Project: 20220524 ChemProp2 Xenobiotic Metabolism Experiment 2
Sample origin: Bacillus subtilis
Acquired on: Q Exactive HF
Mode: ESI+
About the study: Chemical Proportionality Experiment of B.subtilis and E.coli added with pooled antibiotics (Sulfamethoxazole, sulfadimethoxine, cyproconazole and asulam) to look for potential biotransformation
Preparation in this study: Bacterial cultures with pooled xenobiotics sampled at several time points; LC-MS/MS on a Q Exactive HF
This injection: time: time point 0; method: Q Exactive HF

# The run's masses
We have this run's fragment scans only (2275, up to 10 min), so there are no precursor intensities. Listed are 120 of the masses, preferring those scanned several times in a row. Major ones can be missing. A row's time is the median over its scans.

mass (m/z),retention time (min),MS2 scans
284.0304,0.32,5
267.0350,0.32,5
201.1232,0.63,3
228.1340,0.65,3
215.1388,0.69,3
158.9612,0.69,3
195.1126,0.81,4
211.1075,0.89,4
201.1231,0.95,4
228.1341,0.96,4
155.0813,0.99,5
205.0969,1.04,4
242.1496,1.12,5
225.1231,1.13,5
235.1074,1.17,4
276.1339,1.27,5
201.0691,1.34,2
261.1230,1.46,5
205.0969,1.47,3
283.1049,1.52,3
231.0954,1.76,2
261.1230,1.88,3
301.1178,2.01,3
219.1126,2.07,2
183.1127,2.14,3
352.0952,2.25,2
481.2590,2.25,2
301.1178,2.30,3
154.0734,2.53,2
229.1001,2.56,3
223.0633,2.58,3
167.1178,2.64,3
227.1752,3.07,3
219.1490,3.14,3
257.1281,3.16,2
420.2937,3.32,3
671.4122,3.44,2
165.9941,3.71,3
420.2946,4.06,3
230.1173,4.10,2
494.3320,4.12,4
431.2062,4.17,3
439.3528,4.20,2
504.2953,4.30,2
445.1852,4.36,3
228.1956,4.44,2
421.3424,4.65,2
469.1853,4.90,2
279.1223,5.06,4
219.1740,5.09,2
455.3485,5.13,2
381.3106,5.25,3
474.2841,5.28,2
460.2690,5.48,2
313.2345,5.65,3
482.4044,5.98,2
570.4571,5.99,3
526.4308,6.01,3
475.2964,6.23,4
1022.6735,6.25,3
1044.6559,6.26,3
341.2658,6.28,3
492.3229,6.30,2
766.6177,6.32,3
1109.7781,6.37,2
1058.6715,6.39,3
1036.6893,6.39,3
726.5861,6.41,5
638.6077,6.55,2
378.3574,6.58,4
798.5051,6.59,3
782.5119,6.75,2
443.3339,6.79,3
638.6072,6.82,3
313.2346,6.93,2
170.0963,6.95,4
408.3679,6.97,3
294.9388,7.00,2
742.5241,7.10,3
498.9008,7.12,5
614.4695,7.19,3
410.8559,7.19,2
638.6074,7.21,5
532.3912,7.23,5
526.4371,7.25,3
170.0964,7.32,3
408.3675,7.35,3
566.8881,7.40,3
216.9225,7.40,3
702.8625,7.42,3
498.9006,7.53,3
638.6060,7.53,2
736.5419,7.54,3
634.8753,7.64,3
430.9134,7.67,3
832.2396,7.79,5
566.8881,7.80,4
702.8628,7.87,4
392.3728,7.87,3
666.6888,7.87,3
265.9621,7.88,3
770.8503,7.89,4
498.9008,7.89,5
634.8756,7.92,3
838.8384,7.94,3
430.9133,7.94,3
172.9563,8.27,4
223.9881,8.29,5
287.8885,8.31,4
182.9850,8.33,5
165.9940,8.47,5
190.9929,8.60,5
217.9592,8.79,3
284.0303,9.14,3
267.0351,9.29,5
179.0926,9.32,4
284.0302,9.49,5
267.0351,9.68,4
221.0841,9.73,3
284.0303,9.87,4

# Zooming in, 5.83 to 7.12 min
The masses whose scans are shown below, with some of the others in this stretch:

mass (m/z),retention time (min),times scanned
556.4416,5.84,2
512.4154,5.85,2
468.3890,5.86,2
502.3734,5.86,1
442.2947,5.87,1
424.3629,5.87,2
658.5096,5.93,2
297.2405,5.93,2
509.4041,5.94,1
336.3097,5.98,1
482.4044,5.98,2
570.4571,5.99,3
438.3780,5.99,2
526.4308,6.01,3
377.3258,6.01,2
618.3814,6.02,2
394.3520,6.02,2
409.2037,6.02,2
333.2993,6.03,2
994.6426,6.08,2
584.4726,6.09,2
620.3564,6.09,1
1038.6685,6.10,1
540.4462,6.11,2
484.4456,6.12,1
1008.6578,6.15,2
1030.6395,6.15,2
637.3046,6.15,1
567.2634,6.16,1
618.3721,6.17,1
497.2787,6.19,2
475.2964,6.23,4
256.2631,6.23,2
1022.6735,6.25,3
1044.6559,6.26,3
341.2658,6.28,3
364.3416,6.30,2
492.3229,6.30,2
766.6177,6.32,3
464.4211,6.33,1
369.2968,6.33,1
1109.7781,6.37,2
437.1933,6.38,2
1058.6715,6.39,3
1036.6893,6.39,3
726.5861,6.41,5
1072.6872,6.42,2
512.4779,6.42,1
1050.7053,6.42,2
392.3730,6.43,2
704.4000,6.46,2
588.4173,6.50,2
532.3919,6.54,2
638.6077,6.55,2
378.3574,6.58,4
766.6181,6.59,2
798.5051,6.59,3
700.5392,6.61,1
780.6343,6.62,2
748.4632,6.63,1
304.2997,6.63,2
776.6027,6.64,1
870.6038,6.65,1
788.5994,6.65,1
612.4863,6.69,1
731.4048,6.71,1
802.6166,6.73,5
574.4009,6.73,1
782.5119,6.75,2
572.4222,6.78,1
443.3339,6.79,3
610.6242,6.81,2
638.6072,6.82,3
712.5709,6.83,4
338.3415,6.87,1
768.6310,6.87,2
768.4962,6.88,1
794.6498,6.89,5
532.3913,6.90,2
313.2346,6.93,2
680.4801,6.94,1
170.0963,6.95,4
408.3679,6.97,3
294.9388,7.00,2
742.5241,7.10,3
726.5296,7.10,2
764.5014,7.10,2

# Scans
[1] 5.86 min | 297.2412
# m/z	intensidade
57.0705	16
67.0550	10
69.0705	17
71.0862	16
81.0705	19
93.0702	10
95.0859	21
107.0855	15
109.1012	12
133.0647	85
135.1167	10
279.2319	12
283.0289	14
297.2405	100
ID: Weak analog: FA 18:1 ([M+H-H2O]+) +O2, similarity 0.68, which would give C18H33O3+. Ranked ion formulas (unconfirmed): C18H33O3+ 0.60. If C18H33O3+: peaks explained: 133.0647 C9H9O+, 95.0859 C7H11+, 81.0705 C6H9+, 69.0705 C5H9+. Mass differences fit H2O to 279.2319.

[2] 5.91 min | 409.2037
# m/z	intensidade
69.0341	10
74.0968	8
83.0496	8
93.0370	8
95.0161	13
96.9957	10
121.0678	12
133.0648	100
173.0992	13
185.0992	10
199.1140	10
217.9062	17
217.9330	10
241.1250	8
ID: Fragments with one fitting formula: 83.0496 C5H7O+, 74.0968 C4H12N+.

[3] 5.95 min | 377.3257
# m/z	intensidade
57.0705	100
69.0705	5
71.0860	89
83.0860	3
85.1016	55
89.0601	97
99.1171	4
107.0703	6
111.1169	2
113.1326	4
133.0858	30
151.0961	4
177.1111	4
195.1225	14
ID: [M+H]+ of C21H44O5; a weak lead is 2-[2-[2-(2-tridecoxyethoxy)ethoxy]ethoxy]ethanol, CCCCCCCCCCCCCOCCOCCOCCOCCO or something close to it. Class: Organooxygen compounds.

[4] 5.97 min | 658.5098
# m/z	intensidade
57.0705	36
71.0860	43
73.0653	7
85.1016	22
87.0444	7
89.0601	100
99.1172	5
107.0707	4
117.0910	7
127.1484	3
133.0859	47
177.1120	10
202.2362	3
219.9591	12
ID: [M+NH4]+ of C33H68O11; a weak lead is C13-Alcohol-10-ethoxylate, CCCCCCCCCCCCCOCCOCCOCCOCCOCCOCCOCCOCCOCCOCCO or something close to it. Class: Organooxygen compounds.
Ranked candidates for C33H68O11 [M+NH4]+:
C13-Alcohol-10-ethoxylate, CCCCCCCCCCCCCOCCOCCOCCOCCOCCOCCOCCOCCOCCOCCO 38%
CC(C)CCCCCCCCCCOCCOCCOCCOCCOCCOCCOCCOCCOCCOCCO 4%
not listed 58%

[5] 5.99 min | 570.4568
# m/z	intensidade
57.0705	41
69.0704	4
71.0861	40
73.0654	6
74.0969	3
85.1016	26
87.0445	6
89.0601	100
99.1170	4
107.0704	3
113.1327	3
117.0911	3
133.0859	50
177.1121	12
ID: Fragments: 133.0859 C6H13O3+, 89.0601 C4H9O2+. [M+NH4]+ of C29H60O9; a weak lead is CCCCCCCCCCCCCOCCOCCOCCOCCOCCOCCOCCOCCO or something close to it. Class: Organooxygen compounds.
Ranked candidates for C29H60O9 [M+NH4]+:
CCCCCCCCCCCCCOCCOCCOCCOCCOCCOCCOCCOCCO 41%
CC(C)CCCCCCCCCCOCCOCCOCCOCCOCCOCCOCCOCCO 10%
not listed 49%

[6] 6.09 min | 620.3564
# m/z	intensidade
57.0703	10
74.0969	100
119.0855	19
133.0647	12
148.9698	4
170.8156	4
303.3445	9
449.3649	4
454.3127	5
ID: Fragments with one fitting formula: 119.0855 C9H11+, 74.0969 C4H12N+, 57.0703 C4H9+.

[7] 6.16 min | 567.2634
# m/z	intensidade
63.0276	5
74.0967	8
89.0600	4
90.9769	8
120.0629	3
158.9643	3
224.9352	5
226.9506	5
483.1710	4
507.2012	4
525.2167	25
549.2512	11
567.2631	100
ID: Mass differences fit C3H6 to 525.2167. Fragments with one fitting formula: 89.0600 C4H9O2+, 74.0967 C4H12N+. Often a marker: 89.0600 (polyethylene glycol unit); isomers are possible.

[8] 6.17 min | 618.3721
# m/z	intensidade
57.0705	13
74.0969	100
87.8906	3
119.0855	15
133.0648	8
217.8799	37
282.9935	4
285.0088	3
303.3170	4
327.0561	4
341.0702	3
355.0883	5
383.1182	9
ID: Fragments with one fitting formula: 119.0855 C9H11+, 74.0969 C4H12N+.

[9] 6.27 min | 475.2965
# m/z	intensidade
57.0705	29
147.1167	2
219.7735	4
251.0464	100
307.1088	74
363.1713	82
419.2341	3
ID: Fragments: 363.1713 C20H28O4P+, 307.1088 C16H20O4P+, 251.0464 C12H12O4P+, 57.0705 C4H9+. [M+H]+ of C28H43O4P; best candidate, uncertain: bis(2,4-ditert-butylphenyl) hydrogen phosphate, CC(C)(C)c1ccc(OP(=O)(O)Oc2ccc(C(C)(C)C)cc2C(C)(C)C)c(C(C)(C)C)c1. Class: Organic phosphoric acids and derivatives.
Ranked candidates for C28H43O4P [M+H]+:
bis(2,4-ditert-butylphenyl) hydrogen phosphate, CC(C)(C)c1ccc(OP(=O)(O)Oc2ccc(C(C)(C)C)cc2C(C)(C)C)c(C(C)(C)C)c1 58%
not listed 42%

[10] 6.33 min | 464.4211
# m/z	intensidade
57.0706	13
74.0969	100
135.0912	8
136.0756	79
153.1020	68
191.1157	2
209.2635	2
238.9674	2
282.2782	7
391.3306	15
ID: Ranked ion formulas (unconfirmed): C28H54N3O2+ 0.42. Fragments with one fitting formula: 153.1020 C8H13N2O+, 136.0756 C8H10NO+, 74.0969 C4H12N+. Often a marker: 136.0756 (tyrosine immonium); isomers are possible.

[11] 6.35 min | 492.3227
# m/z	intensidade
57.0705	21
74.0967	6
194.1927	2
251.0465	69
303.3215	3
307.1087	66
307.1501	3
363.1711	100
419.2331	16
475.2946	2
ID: Elutes with scan 9, and the two masses fit one molecule, C28H43O4P, as [M+H]+ there and [M+NH4]+ here. [M+NH4]+ of C28H43O4P; best candidate, uncertain: bis(2,4-ditert-butylphenyl) hydrogen phosphate, CC(C)(C)c1ccc(OP(=O)(O)Oc2ccc(C(C)(C)C)cc2C(C)(C)C)c(C(C)(C)C)c1. Class: Organic phosphoric acids and derivatives.
Ranked candidates for C28H43O4P [M+NH4]+:
bis(2,4-ditert-butylphenyl) hydrogen phosphate, CC(C)(C)c1ccc(OP(=O)(O)Oc2ccc(C(C)(C)C)cc2C(C)(C)C)c(C(C)(C)C)c1 63%
bis(2,6-ditert-butylphenyl) hydrogen phosphate, CC(C)(C)c1cccc(C(C)(C)C)c1OP(=O)(O)Oc1c(C(C)(C)C)cccc1C(C)(C)C 4%
bis(3,5-ditert-butylphenyl) hydrogen phosphate, CC(C)(C)c1cc(OP(=O)(O)Oc2cc(C(C)(C)C)cc(C(C)(C)C)c2)cc(C(C)(C)C)c1 3%
not listed 30%

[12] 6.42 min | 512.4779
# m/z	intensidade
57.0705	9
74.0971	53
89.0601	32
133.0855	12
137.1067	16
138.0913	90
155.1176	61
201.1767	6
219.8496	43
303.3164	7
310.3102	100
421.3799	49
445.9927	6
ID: Fragments with one fitting formula: 155.1176 C8H15N2O+, 138.0913 C8H12NO+, 133.0855 C6H13O3+, 89.0601 C4H9O2+. Often a marker: 89.0601 (polyethylene glycol unit); isomers are possible.

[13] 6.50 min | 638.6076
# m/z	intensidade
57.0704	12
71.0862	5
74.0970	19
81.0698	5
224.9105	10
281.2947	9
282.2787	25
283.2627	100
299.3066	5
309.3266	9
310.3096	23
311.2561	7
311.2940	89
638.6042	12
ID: Tentative composition C40H80NO4+.

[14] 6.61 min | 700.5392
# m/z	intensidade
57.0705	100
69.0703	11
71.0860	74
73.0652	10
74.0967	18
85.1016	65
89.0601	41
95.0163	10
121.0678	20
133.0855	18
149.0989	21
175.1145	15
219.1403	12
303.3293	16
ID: Fragments with one fitting formula: 133.0855 C6H13O3+, 89.0601 C4H9O2+, 85.1016 C6H13+, 74.0967 C4H12N+, 69.0703 C5H9+. Often a marker: 133.0855 (polyethylene glycol unit), 89.0601 (polyethylene glycol unit); isomers are possible.

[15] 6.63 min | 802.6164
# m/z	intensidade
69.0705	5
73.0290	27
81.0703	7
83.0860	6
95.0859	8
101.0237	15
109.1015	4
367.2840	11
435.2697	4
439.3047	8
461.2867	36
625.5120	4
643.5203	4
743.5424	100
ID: Tentative composition C46H85NNaO8+. This ion alone may not settle the call.

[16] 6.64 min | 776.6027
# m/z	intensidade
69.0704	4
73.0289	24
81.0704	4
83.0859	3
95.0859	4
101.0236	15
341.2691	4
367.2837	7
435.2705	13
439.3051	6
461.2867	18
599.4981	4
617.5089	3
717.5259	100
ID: Tentative composition C44H83NNaO8+.

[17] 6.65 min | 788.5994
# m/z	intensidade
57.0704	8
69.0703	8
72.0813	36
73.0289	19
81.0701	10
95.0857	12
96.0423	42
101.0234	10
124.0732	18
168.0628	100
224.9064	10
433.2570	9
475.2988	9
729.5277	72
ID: Tentative composition C45H83NNaO8+.

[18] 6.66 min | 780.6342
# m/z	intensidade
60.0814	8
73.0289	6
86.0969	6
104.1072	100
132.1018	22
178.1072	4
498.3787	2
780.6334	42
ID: C46H86NO8+; most likely C46H86NO8 as [M]+. No structure assigned. Class: Glycerolipids.

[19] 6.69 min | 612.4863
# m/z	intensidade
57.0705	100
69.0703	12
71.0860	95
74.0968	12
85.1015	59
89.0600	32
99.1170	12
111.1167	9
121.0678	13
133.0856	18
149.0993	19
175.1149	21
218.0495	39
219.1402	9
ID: Fragments with one fitting formula: 133.0856 C6H13O3+, 99.1170 C7H15+, 89.0600 C4H9O2+, 85.1015 C6H13+, 74.0968 C4H12N+. Often a marker: 133.0856 (polyethylene glycol unit), 89.0600 (polyethylene glycol unit); isomers are possible.

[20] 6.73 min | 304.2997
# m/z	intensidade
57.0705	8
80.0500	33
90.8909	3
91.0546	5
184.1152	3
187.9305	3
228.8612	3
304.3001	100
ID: Composition C21H38N+; not identified further. Class: Pyridines and derivatives.

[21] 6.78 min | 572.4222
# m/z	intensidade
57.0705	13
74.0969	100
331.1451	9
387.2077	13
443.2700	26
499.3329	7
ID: Ranked ion formulas (unconfirmed): C35H59NO3P+ 0.16. Fragments with one fitting formula: 74.0969 C4H12N+.

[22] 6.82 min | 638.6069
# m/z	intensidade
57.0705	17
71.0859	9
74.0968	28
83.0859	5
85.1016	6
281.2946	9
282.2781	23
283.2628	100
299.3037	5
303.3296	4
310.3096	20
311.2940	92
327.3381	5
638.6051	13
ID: Fragment formulas: 311.2940 C20H39O2+, 310.3096 C20H40NO+, 283.2628 C18H35O2+. Tentative composition C40H80NO4+.

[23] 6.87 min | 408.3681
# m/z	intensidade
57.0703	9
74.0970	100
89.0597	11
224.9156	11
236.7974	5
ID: Tentative composition C22H50NO5+. The call may need more than this one scan.

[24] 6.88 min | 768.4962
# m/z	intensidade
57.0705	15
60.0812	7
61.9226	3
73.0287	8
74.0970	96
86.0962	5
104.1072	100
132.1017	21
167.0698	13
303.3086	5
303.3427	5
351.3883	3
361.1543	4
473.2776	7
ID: Fragments with one fitting formula: 132.1017 C6H14NO2+, 104.1072 C5H14NO+, 73.0287 C3H5O2+, 60.0812 C3H10N+. Often a marker: 104.1072 (choline); isomers are possible.

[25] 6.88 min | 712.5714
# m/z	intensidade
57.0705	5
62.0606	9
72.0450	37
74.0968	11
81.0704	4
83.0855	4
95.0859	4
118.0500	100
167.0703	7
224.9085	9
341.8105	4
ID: Fragments with one fitting formula: 167.0703 C9H11O3+, 118.0500 C4H8NO3+, 74.0968 C4H12N+.

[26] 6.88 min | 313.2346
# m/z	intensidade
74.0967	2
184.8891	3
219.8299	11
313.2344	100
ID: Composition C16H34NaO4+; not identified further. This ion alone may not settle the call.

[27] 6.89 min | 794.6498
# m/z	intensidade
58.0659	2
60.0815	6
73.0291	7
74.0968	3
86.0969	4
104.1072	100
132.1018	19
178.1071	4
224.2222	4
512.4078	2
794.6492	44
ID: Fragments: 178.1071 C7H16NO4+, 132.1018 C6H14NO2+, 104.1072 C5H14NO+, 73.0291 C3H5O2+, 60.0815 C3H10N+. Tentative composition C47H88NO8+.

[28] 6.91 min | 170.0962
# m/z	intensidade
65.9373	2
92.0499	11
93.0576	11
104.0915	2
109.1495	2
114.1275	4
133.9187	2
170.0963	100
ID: Tentative composition C12H12N+. The call may need more than this one scan.

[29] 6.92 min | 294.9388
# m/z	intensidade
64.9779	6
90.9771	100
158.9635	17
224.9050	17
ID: Reads as salt cluster ion.

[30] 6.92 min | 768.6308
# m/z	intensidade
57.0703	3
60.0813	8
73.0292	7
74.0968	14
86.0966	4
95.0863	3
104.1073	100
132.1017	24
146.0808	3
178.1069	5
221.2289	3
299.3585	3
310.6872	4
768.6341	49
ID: Peaks explained: 132.1017 C6H14NO2+, 104.1073 C5H14NO+. Tentative composition C45H86NO8+.

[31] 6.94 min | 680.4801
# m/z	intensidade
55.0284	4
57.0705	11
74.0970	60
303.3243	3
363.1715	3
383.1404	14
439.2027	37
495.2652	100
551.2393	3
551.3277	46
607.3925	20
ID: Fragments: 607.3925 C38H56O4P+, 551.3277 C34H48O4P+, 495.2652 C30H40O4P+, 439.2027 C26H32O4P+. Tentative composition C42H67NO4P+.

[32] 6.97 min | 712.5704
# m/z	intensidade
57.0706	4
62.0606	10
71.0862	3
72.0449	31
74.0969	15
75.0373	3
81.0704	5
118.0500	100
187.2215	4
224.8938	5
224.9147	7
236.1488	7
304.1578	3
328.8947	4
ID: Fragments with one fitting formula: 118.0500 C4H8NO3+, 74.0969 C4H12N+.

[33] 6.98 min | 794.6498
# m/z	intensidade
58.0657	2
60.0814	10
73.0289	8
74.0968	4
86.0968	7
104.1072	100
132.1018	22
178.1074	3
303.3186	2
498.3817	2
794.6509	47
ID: Assigned ions: 132.1018 C6H14NO2+, 104.1072 C5H14NO+, 86.0968 C5H12N+, 73.0289 C3H5O2+, 60.0814 C3H10N+. Tentative composition C47H88NO8+.

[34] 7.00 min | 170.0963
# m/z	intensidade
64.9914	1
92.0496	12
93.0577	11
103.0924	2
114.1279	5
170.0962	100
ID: Composition C12H12N+; not identified further. Class: Benzene and substituted derivatives.

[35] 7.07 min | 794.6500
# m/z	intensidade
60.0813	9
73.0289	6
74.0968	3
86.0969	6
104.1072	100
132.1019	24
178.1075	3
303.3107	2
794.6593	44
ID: Tentative composition C47H88NO8+.

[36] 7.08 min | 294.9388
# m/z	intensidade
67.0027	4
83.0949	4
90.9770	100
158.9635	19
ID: Reads as salt cluster ion.

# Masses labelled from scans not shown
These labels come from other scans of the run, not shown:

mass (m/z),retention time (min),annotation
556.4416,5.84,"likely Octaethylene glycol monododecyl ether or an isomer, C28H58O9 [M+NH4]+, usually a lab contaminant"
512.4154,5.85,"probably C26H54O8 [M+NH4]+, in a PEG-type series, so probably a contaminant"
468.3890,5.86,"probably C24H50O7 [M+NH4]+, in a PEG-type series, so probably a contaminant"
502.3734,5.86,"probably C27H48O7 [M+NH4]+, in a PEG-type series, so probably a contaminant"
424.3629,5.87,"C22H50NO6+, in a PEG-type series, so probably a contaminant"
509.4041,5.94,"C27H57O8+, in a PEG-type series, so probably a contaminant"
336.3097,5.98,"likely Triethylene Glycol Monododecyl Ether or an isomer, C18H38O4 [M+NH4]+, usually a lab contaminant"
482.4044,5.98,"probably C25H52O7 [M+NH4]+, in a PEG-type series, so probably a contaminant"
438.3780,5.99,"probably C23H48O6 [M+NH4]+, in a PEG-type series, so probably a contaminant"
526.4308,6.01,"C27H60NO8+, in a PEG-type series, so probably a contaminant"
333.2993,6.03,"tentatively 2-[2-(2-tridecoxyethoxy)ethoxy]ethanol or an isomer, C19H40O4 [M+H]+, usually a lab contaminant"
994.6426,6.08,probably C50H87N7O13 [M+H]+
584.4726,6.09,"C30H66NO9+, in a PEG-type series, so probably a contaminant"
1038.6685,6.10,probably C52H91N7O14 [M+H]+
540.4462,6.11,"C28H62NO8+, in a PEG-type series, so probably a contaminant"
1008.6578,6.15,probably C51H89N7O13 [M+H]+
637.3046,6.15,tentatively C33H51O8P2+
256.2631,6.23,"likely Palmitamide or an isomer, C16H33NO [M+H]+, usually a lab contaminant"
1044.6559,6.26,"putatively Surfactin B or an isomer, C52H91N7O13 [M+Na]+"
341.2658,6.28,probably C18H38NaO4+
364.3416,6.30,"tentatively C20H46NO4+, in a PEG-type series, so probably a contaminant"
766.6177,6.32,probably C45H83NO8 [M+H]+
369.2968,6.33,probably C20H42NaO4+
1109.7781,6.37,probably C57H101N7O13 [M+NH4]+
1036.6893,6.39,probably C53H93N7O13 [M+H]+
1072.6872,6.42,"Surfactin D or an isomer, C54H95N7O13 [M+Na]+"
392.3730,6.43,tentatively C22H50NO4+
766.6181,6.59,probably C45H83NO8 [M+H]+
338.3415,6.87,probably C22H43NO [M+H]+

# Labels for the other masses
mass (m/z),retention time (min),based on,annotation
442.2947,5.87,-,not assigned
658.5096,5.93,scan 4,"tentatively C13-Alcohol-10-ethoxylate or an isomer, C33H68O11 [M+NH4]+, usually a lab contaminant"
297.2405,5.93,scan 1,not assigned
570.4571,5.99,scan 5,"tentatively CCCCCCCCCCCCCOCCOCCOCCOCCOCCOCCOCCOCCO or an isomer, C29H60O9 [M+NH4]+, usually a lab contaminant"
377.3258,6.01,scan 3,"tentatively 2-[2-[2-(2-tridecoxyethoxy)ethoxy]ethoxy]ethanol or an isomer, C21H44O5 [M+H]+, usually a lab contaminant"
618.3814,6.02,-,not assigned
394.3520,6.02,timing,"probably [M+NH4]+ of the molecule that gives 377.3258 (C21H44O5), usually a lab contaminant"
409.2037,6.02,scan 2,not assigned
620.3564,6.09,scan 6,not assigned
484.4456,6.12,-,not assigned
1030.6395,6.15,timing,probably [M+Na]+ of the molecule that gives 1008.6578 (C51H89N7O13)
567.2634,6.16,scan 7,not assigned
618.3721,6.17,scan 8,not assigned
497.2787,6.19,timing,"probably [M+Na]+ of the molecule that gives 475.2964 (C28H43O4P), usually a lab contaminant"
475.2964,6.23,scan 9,"tentatively bis(2,4-ditert-butylphenyl) hydrogen phosphate, C28H43O4P [M+H]+, usually a lab contaminant"
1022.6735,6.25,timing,probably [M+H]+ of the molecule that gives 1044.6559 (putatively Surfactin B or an isomer)
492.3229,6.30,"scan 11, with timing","probably [M+NH4]+ of the molecule that gives 475.2964 (C28H43O4P), usually a lab contaminant"
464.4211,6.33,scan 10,not assigned
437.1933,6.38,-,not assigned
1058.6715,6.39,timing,probably [M+Na]+ of the molecule that gives 1036.6893 (C53H93N7O13)
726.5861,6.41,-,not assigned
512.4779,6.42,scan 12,not assigned
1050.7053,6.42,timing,probably [M+H]+ of the molecule that gives 1072.6872 (Surfactin D or an isomer)
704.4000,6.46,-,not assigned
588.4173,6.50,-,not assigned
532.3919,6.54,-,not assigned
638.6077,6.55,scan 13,tentatively C40H80NO4+
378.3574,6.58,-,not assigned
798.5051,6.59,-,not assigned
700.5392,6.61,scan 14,not assigned
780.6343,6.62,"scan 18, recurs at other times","probably C46H86NO8 [M]+ (perhaps background, or a peak's tail)"
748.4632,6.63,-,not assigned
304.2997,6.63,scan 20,C21H38N+
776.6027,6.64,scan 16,tentatively C44H83NNaO8+
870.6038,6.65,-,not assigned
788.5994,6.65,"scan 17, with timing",probably [M+Na]+ of the molecule that gives 766.6181 (C45H83NO8)
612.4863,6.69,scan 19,not assigned
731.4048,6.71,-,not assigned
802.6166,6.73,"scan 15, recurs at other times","tentatively C46H85NNaO8+ (perhaps background, or a peak's tail)"
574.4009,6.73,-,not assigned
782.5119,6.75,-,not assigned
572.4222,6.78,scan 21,not assigned
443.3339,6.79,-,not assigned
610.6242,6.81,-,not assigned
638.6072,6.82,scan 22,tentatively C40H80NO4+
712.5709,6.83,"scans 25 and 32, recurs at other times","not assigned (perhaps background, or a peak's tail)"
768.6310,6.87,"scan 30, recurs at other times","tentatively C45H86NO8+ (perhaps background, or a peak's tail)"
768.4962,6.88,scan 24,not assigned
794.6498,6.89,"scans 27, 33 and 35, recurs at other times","tentatively C47H88NO8+ (perhaps background, or a peak's tail)"
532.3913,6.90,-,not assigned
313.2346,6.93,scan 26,probably C16H34NaO4+
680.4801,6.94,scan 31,tentatively C42H67NO4P+
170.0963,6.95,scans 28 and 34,tentatively C12H12N+
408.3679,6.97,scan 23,tentatively C22H50NO5+
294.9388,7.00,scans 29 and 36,probably a salt cluster ion
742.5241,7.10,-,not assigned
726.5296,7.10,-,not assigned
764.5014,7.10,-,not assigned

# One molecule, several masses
- At 6.01 min, 2 masses probably come from one molecule, tentatively 2-[2-[2-(2-tridecoxyethoxy)ethoxy]ethoxy]ethanol or an isomer (C21H44O5), usually a lab contaminant: 377.3258 [M+H]+ and 394.3520 [M+NH4]+.
- At 6.15 min, 2 masses probably come from one molecule, C51H89N7O13: 1008.6578 [M+H]+ and 1030.6395 [M+Na]+.
- At 6.23 min, 3 masses probably come from one molecule, tentatively bis(2,4-ditert-butylphenyl) hydrogen phosphate (C28H43O4P), usually a lab contaminant: 475.2964 [M+H]+, 497.2787 [M+Na]+ and 492.3229 [M+NH4]+.
- At 6.26 min, 2 masses probably come from one molecule, putatively Surfactin B or an isomer (C52H91N7O13): 1044.6559 [M+Na]+ and 1022.6735 [M+H]+.
- At 6.39 min, 2 masses probably come from one molecule, C53H93N7O13: 1036.6893 [M+H]+ and 1058.6715 [M+Na]+.
- At 6.42 min, 2 masses probably come from one molecule, Surfactin D or an isomer (C54H95N7O13): 1072.6872 [M+Na]+ and 1050.7053 [M+H]+.
- At 6.59 min, 2 masses probably come from one molecule, C45H83NO8: 766.6181 [M+H]+ and 788.5994 [M+Na]+.